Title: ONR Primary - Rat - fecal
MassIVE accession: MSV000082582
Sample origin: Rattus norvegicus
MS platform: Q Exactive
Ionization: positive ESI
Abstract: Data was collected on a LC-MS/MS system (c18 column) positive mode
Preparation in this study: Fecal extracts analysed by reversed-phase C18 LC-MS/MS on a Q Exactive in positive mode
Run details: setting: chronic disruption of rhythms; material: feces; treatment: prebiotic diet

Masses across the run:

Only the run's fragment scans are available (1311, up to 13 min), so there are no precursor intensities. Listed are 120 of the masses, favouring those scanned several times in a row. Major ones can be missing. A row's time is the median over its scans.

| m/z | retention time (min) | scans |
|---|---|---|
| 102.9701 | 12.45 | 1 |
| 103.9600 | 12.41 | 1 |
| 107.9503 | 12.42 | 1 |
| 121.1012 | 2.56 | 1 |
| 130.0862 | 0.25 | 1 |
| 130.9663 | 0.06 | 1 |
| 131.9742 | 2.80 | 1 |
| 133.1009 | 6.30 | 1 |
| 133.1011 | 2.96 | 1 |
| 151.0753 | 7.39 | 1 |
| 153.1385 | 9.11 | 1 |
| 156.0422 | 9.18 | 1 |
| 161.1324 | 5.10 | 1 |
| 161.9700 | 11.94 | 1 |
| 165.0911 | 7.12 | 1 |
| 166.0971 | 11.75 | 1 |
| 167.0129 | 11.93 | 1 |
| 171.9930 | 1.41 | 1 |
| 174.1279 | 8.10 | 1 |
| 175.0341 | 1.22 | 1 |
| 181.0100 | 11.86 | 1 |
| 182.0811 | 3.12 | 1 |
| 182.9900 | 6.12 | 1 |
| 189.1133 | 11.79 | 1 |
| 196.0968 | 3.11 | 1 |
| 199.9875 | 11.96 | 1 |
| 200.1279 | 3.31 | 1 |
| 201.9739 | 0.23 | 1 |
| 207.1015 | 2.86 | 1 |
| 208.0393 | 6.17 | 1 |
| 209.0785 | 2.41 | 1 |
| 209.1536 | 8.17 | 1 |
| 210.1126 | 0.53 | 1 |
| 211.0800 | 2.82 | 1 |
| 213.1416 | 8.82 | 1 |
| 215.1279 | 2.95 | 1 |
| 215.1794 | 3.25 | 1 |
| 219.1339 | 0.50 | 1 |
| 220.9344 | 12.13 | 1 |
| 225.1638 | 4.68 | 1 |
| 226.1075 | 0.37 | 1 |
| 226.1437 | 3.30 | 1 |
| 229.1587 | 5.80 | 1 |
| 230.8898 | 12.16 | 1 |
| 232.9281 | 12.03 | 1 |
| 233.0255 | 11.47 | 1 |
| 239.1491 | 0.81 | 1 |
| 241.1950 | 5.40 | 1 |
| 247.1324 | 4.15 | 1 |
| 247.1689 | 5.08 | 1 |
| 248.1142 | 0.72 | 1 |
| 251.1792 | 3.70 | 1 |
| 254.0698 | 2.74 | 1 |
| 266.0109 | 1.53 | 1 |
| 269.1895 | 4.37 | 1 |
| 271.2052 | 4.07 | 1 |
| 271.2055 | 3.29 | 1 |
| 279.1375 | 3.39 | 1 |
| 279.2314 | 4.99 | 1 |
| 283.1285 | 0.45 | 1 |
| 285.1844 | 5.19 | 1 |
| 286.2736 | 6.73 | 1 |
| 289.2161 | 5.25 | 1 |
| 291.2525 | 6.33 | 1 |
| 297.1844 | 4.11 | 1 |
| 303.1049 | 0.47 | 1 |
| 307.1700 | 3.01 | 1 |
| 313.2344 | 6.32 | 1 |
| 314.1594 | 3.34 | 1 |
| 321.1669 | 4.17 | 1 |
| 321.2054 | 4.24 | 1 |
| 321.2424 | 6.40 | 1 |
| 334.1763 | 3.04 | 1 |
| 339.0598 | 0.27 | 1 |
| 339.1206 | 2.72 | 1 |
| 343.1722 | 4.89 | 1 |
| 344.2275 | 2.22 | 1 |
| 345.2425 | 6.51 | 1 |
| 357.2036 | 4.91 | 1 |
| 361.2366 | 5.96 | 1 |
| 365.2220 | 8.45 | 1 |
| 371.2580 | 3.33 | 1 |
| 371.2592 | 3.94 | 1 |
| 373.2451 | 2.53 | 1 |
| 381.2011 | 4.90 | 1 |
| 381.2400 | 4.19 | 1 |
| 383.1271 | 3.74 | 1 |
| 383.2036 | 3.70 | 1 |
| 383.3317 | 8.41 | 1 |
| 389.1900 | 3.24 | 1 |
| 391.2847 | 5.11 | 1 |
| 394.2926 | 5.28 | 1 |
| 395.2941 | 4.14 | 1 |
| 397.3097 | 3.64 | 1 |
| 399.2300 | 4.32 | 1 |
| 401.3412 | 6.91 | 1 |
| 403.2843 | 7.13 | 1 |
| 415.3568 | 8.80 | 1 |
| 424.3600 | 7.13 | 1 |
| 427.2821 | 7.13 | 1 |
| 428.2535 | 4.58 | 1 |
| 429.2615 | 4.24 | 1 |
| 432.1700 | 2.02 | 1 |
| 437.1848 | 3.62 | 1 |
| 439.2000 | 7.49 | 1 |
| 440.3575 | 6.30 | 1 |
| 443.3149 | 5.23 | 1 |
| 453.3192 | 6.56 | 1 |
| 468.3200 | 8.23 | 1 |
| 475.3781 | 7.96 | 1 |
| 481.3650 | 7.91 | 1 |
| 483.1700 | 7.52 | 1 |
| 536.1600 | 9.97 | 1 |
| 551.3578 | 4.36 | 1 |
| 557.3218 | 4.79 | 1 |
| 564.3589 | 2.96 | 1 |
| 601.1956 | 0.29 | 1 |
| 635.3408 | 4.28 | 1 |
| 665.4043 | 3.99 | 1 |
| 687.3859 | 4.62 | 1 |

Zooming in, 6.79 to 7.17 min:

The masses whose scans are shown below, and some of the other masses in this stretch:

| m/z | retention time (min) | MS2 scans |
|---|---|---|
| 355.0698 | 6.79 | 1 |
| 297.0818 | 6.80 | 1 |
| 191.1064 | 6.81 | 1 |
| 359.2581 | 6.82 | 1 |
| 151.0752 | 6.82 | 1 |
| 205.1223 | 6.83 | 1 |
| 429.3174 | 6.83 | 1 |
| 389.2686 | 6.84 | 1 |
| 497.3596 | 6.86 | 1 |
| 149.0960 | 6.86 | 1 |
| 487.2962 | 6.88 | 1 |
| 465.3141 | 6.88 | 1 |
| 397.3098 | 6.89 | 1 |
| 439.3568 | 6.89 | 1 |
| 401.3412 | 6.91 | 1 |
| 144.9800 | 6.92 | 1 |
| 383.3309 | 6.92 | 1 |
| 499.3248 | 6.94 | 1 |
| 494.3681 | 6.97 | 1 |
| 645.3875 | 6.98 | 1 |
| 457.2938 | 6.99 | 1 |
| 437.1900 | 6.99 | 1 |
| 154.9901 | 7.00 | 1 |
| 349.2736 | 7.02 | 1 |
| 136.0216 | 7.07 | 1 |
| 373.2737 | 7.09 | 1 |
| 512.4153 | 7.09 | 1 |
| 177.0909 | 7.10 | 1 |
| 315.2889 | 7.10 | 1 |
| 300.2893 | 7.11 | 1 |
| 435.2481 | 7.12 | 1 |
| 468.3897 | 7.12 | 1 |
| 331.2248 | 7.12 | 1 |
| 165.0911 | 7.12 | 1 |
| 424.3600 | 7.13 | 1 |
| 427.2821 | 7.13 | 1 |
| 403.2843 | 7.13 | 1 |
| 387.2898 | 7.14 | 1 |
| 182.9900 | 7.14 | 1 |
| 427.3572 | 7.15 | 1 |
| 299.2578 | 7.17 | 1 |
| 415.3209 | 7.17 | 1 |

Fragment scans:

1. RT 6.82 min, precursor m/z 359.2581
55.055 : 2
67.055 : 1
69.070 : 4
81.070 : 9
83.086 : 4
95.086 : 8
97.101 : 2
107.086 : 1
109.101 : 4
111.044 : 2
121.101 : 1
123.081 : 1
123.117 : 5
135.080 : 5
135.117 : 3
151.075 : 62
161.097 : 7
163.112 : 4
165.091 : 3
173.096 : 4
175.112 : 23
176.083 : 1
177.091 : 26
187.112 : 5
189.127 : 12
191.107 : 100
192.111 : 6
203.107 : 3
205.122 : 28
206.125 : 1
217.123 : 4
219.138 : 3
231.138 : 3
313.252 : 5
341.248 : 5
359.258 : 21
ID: Ion formula C23H35O3+; adduct and structure open.
Annotated peaks: m/z 81.070 C6H9+; m/z 83.086 C6H11+; m/z 95.086 C7H11+; m/z 109.101 C8H13+; m/z 123.117 C9H15+; m/z 135.080 C9H11O+; m/z 151.075 C9H11O2+; m/z 161.097 C11H13O+; m/z 173.096 C12H13O+; m/z 175.112 C12H15O+; m/z 177.091 C11H13O2+; m/z 187.112 C13H15O+; m/z 189.127 C13H17O+; m/z 191.107 C12H15O2+; m/z 205.122 C13H17O2+; m/z 217.123 C14H17O2+; m/z 313.252 C22H33O+; m/z 341.248 C23H33O2+; m/z 359.258 C23H35O3+ precursor

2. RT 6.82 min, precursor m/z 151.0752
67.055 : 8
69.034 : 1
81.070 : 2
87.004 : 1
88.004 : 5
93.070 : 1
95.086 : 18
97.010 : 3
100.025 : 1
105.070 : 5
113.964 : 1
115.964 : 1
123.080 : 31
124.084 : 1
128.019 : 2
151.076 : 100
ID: Ion formula C9H11O2+; adduct and structure open.
Annotated peaks: m/z 67.055 C5H7+; m/z 81.070 C6H9+; m/z 93.070 C7H9+; m/z 95.086 C7H11+; m/z 105.070 C8H9+; m/z 123.080 C8H11O+; m/z 151.076 C9H11O2+ precursor

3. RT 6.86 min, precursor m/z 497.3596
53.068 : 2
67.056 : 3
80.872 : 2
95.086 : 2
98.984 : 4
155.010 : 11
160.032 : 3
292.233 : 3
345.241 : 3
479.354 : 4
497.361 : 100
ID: Tentative composition C30H50NaO4+.
Annotated peaks: m/z 95.086 C7H11+; m/z 497.361 C30H50NaO4+ precursor
Ranked candidates for C30H50O4 [M+Na]+: CC(C)(O)C=CCC(C)(O)C1C(O)CC2(C)C3CCC4C(C)(C)C(=O)CCC4(C)C3CCC12C 14%; none of these 86%

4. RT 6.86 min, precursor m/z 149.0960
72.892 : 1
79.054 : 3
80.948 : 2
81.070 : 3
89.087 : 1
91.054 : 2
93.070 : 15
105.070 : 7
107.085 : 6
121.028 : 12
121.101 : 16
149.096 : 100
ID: C10H13O+; most likely C10H12O as [M+H]+. No structure assigned.
Annotated peaks: m/z 79.054 C6H7+; m/z 81.070 C6H9+; m/z 91.054 C7H7+; m/z 93.070 C7H9+; m/z 105.070 C8H9+; m/z 107.085 C8H11+; m/z 121.101 C9H13+; m/z 149.096 C10H13O+ precursor
Ranked candidates for C10H12O [M+H]+: Mesitaldehyde, Cc1cc(C)c(C=O)c(C)c1 9%; Cuminaldehyde, CC(C)c1ccc(C=O)cc1 3%; 2,4,5-trimethylbenzaldehyde, Cc1cc(C)c(C=O)cc1C 3%; none of these 85%

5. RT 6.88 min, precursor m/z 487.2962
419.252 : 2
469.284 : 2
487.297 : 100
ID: Tentative composition C26H44N2NaO3S+. Another ion of the same compound would help confirm this.

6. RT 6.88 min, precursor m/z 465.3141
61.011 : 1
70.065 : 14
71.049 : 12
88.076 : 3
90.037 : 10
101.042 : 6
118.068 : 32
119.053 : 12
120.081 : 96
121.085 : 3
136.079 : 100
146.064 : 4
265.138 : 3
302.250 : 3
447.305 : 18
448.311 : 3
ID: C26H45N2O3S+; most likely C26H44N2O3S as [M+H]+. No structure assigned.
Annotated peaks: m/z 70.065 C4H8N+; m/z 71.049 C4H7O+; m/z 90.037 C3H8NS+; m/z 101.042 C5H9S+; m/z 118.068 C5H12NS+; m/z 119.053 C5H11OS+; m/z 120.081 C8H10N+; m/z 136.079 C5H14NOS+; m/z 447.305 C26H43N2O2S+
Ranked candidates for C26H44N2O3S [M+H]+: CCCCCCCCCCCC(=O)NC(Cc1ccccc1)C(=O)NC(CO)CCSC (in silico) 17%; none of these 83%

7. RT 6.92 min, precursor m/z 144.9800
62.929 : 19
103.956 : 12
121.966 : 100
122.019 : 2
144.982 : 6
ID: Reads as inorganic or metal-containing ion. A better scan would help confirm this.

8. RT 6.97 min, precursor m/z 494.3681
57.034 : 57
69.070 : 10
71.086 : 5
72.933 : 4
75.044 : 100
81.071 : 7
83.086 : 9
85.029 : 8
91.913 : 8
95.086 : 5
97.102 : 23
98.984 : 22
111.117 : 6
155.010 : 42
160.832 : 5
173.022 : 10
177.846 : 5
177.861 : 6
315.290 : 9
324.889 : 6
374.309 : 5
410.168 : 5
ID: Low-mass fragments fit 111.117 C8H15+, 97.102 C7H13+, 85.029 C4H5O2+, 83.086 C6H11+, 81.071 C6H9+, 75.044 C3H7O2+, 69.070 C5H9+, 57.034 C3H5O+.

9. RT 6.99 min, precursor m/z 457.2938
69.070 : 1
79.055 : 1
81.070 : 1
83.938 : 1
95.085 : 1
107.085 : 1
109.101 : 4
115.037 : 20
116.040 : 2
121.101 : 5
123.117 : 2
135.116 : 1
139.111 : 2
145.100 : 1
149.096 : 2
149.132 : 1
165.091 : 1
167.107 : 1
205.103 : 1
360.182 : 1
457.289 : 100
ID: Low-mass fragments fit 123.117 C9H15+, 121.101 C9H13+, 109.101 C8H13+, 107.085 C8H11+, 95.085 C7H11+, 81.070 C6H9+, 69.070 C5H9+.

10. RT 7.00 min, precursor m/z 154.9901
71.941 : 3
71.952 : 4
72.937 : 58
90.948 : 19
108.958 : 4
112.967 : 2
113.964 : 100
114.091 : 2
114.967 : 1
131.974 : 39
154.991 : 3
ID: Reads as inorganic or metal-containing ion.

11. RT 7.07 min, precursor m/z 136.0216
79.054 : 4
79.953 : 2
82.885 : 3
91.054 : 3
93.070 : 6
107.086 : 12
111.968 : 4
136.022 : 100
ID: No annotation.

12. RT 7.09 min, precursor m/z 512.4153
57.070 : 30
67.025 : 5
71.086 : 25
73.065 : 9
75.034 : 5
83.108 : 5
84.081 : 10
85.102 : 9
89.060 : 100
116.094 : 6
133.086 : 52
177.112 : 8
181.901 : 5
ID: [M+NH4]+ of C26H54O8; a weak lead is Dodecylheptaglycol, CCCCCCCCCCCCOCCOCCOCCOCCOCCOCCOCCO or something close to it. Likely class: Organooxygen compounds.
Annotated peaks: m/z 57.070 C4H9+; m/z 71.086 C5H11+; m/z 73.065 C4H9O+; m/z 85.102 C6H13+; m/z 89.060 C4H9O2+; m/z 133.086 C6H13O3+; m/z 177.112 C8H17O4+

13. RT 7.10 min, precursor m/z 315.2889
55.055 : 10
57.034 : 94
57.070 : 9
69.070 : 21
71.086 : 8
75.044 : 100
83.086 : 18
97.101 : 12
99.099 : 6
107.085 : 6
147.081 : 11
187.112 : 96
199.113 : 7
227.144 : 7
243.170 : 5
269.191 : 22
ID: Tentatively the lipid MG O-16:1 (C19H38O3, [M+H]+).
Annotated peaks: m/z 55.055 C4H7+; m/z 57.034 C3H5O+; m/z 57.070 C4H9+; m/z 69.070 C5H9+; m/z 71.086 C5H11+; m/z 75.044 C3H7O2+; m/z 83.086 C6H11+; m/z 97.101 C7H13+; m/z 107.085 C8H11+

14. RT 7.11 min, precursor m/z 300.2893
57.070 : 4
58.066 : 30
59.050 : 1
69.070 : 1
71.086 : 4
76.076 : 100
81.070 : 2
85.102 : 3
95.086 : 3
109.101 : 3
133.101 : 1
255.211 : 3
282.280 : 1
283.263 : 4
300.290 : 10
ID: [M+H]+ of C18H37NO2; a weak lead is N-(2-hydroxypropyl)pentadecanamide, CCCCCCCCCCCCCCC(=O)NCC(C)O or something close to it.
Annotated peaks: m/z 57.070 C4H9+; m/z 58.066 C3H8N+; m/z 76.076 C3H10NO+; m/z 300.290 C18H38NO2+ precursor

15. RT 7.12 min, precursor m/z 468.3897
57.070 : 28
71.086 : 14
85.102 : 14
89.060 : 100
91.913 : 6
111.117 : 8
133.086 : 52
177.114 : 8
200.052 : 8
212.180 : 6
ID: [M+NH4]+ of C24H50O7; a weak lead is Hexaethylene glycol monododecyl ether, CCCCCCCCCCCCOCCOCCOCCOCCOCCOCCO or something close to it.
Annotated peaks: m/z 57.070 C4H9+; m/z 71.086 C5H11+; m/z 85.102 C6H13+; m/z 111.117 C8H15+

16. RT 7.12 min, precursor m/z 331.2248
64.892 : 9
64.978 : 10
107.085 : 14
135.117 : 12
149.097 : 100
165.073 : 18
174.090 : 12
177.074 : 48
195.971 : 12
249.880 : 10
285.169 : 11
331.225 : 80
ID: Tentative composition C21H31O3+. A better scan would help confirm this.
Annotated peaks: m/z 107.085 C8H11+; m/z 135.117 C10H15+; m/z 149.097 C10H13O+; m/z 331.225 C21H31O3+ precursor

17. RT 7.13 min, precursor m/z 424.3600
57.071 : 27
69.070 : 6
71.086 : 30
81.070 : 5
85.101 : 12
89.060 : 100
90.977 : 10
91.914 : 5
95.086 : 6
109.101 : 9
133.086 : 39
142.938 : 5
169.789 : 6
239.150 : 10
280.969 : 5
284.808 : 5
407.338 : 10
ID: Low-mass fragments fit 133.086 C6H13O3+, 109.101 C8H13+, 95.086 C7H11+, 89.060 C4H9O2+, 85.101 C6H13+, 81.070 C6H9+, 71.086 C5H11+, 69.070 C5H9+, 57.071 C4H9+. Possible markers: 133.086 (polyethylene glycol unit), 89.060 (polyethylene glycol unit).

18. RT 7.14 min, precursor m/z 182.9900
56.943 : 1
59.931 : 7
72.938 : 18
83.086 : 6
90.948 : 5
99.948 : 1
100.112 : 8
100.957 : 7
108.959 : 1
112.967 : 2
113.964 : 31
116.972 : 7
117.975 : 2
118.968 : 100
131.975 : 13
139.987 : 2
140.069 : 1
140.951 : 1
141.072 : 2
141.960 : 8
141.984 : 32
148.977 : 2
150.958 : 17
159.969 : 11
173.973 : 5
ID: Reads as inorganic or metal-containing ion.

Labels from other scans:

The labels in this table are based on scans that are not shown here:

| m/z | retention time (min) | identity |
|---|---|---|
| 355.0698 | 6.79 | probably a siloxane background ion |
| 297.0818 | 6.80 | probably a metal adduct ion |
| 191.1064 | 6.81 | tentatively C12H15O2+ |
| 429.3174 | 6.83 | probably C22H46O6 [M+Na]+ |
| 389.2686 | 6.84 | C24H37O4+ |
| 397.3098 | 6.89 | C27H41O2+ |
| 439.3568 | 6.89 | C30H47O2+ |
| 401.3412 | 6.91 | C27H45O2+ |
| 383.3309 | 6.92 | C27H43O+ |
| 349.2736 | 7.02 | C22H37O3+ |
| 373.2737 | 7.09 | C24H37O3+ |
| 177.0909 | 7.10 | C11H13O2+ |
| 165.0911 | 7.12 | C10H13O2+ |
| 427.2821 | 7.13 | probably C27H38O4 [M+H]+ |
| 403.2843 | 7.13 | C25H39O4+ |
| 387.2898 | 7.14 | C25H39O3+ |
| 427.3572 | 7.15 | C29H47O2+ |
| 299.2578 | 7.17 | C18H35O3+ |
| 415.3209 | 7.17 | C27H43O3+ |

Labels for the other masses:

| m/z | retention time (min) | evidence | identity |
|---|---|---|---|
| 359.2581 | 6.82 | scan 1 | C23H35O3+ |
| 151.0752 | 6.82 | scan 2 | C9H11O2+ |
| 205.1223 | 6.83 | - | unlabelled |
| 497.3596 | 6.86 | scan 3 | tentatively C30H50NaO4+ |
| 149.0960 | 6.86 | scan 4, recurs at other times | probably C10H12O [M+H]+ (perhaps background, or a peak's tail) |
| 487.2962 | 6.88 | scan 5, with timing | probably [M+Na]+ of the molecule that gives 465.3141 (C26H44N2O3S) |
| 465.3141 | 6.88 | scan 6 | probably C26H44N2O3S [M+H]+ |
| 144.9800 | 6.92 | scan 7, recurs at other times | probably an inorganic or metal-containing ion (perhaps background, or a peak's tail) |
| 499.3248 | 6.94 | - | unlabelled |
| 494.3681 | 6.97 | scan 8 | unlabelled |
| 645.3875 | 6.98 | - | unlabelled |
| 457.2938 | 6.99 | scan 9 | unlabelled |
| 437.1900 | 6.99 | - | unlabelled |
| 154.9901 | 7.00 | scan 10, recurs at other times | probably an inorganic or metal-containing ion (perhaps background, or a peak's tail) |
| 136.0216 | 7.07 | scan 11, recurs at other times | unlabelled (perhaps background, or a peak's tail) |
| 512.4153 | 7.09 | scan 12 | tentatively Dodecylheptaglycol or an isomer, C26H54O8 [M+NH4]+, usually a lab contaminant |
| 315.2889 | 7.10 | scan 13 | tentatively MG O-16:1, C19H38O3 [M+H]+ |
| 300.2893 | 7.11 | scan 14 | tentatively N-(2-hydroxypropyl)pentadecanamide or an isomer, C18H37NO2 [M+H]+ |
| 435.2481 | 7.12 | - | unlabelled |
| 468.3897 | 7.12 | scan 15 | tentatively Hexaethylene glycol monododecyl ether or an isomer, C24H50O7 [M+NH4]+, usually a lab contaminant |
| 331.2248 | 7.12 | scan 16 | tentatively C21H31O3+ |
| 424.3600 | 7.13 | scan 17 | unlabelled |
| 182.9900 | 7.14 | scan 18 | probably an inorganic or metal-containing ion |

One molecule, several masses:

- At 6.88 min, 2 masses probably come from one molecule, C26H44N2O3S: 465.3141 [M+H]+ and 487.2962 [M+Na]+.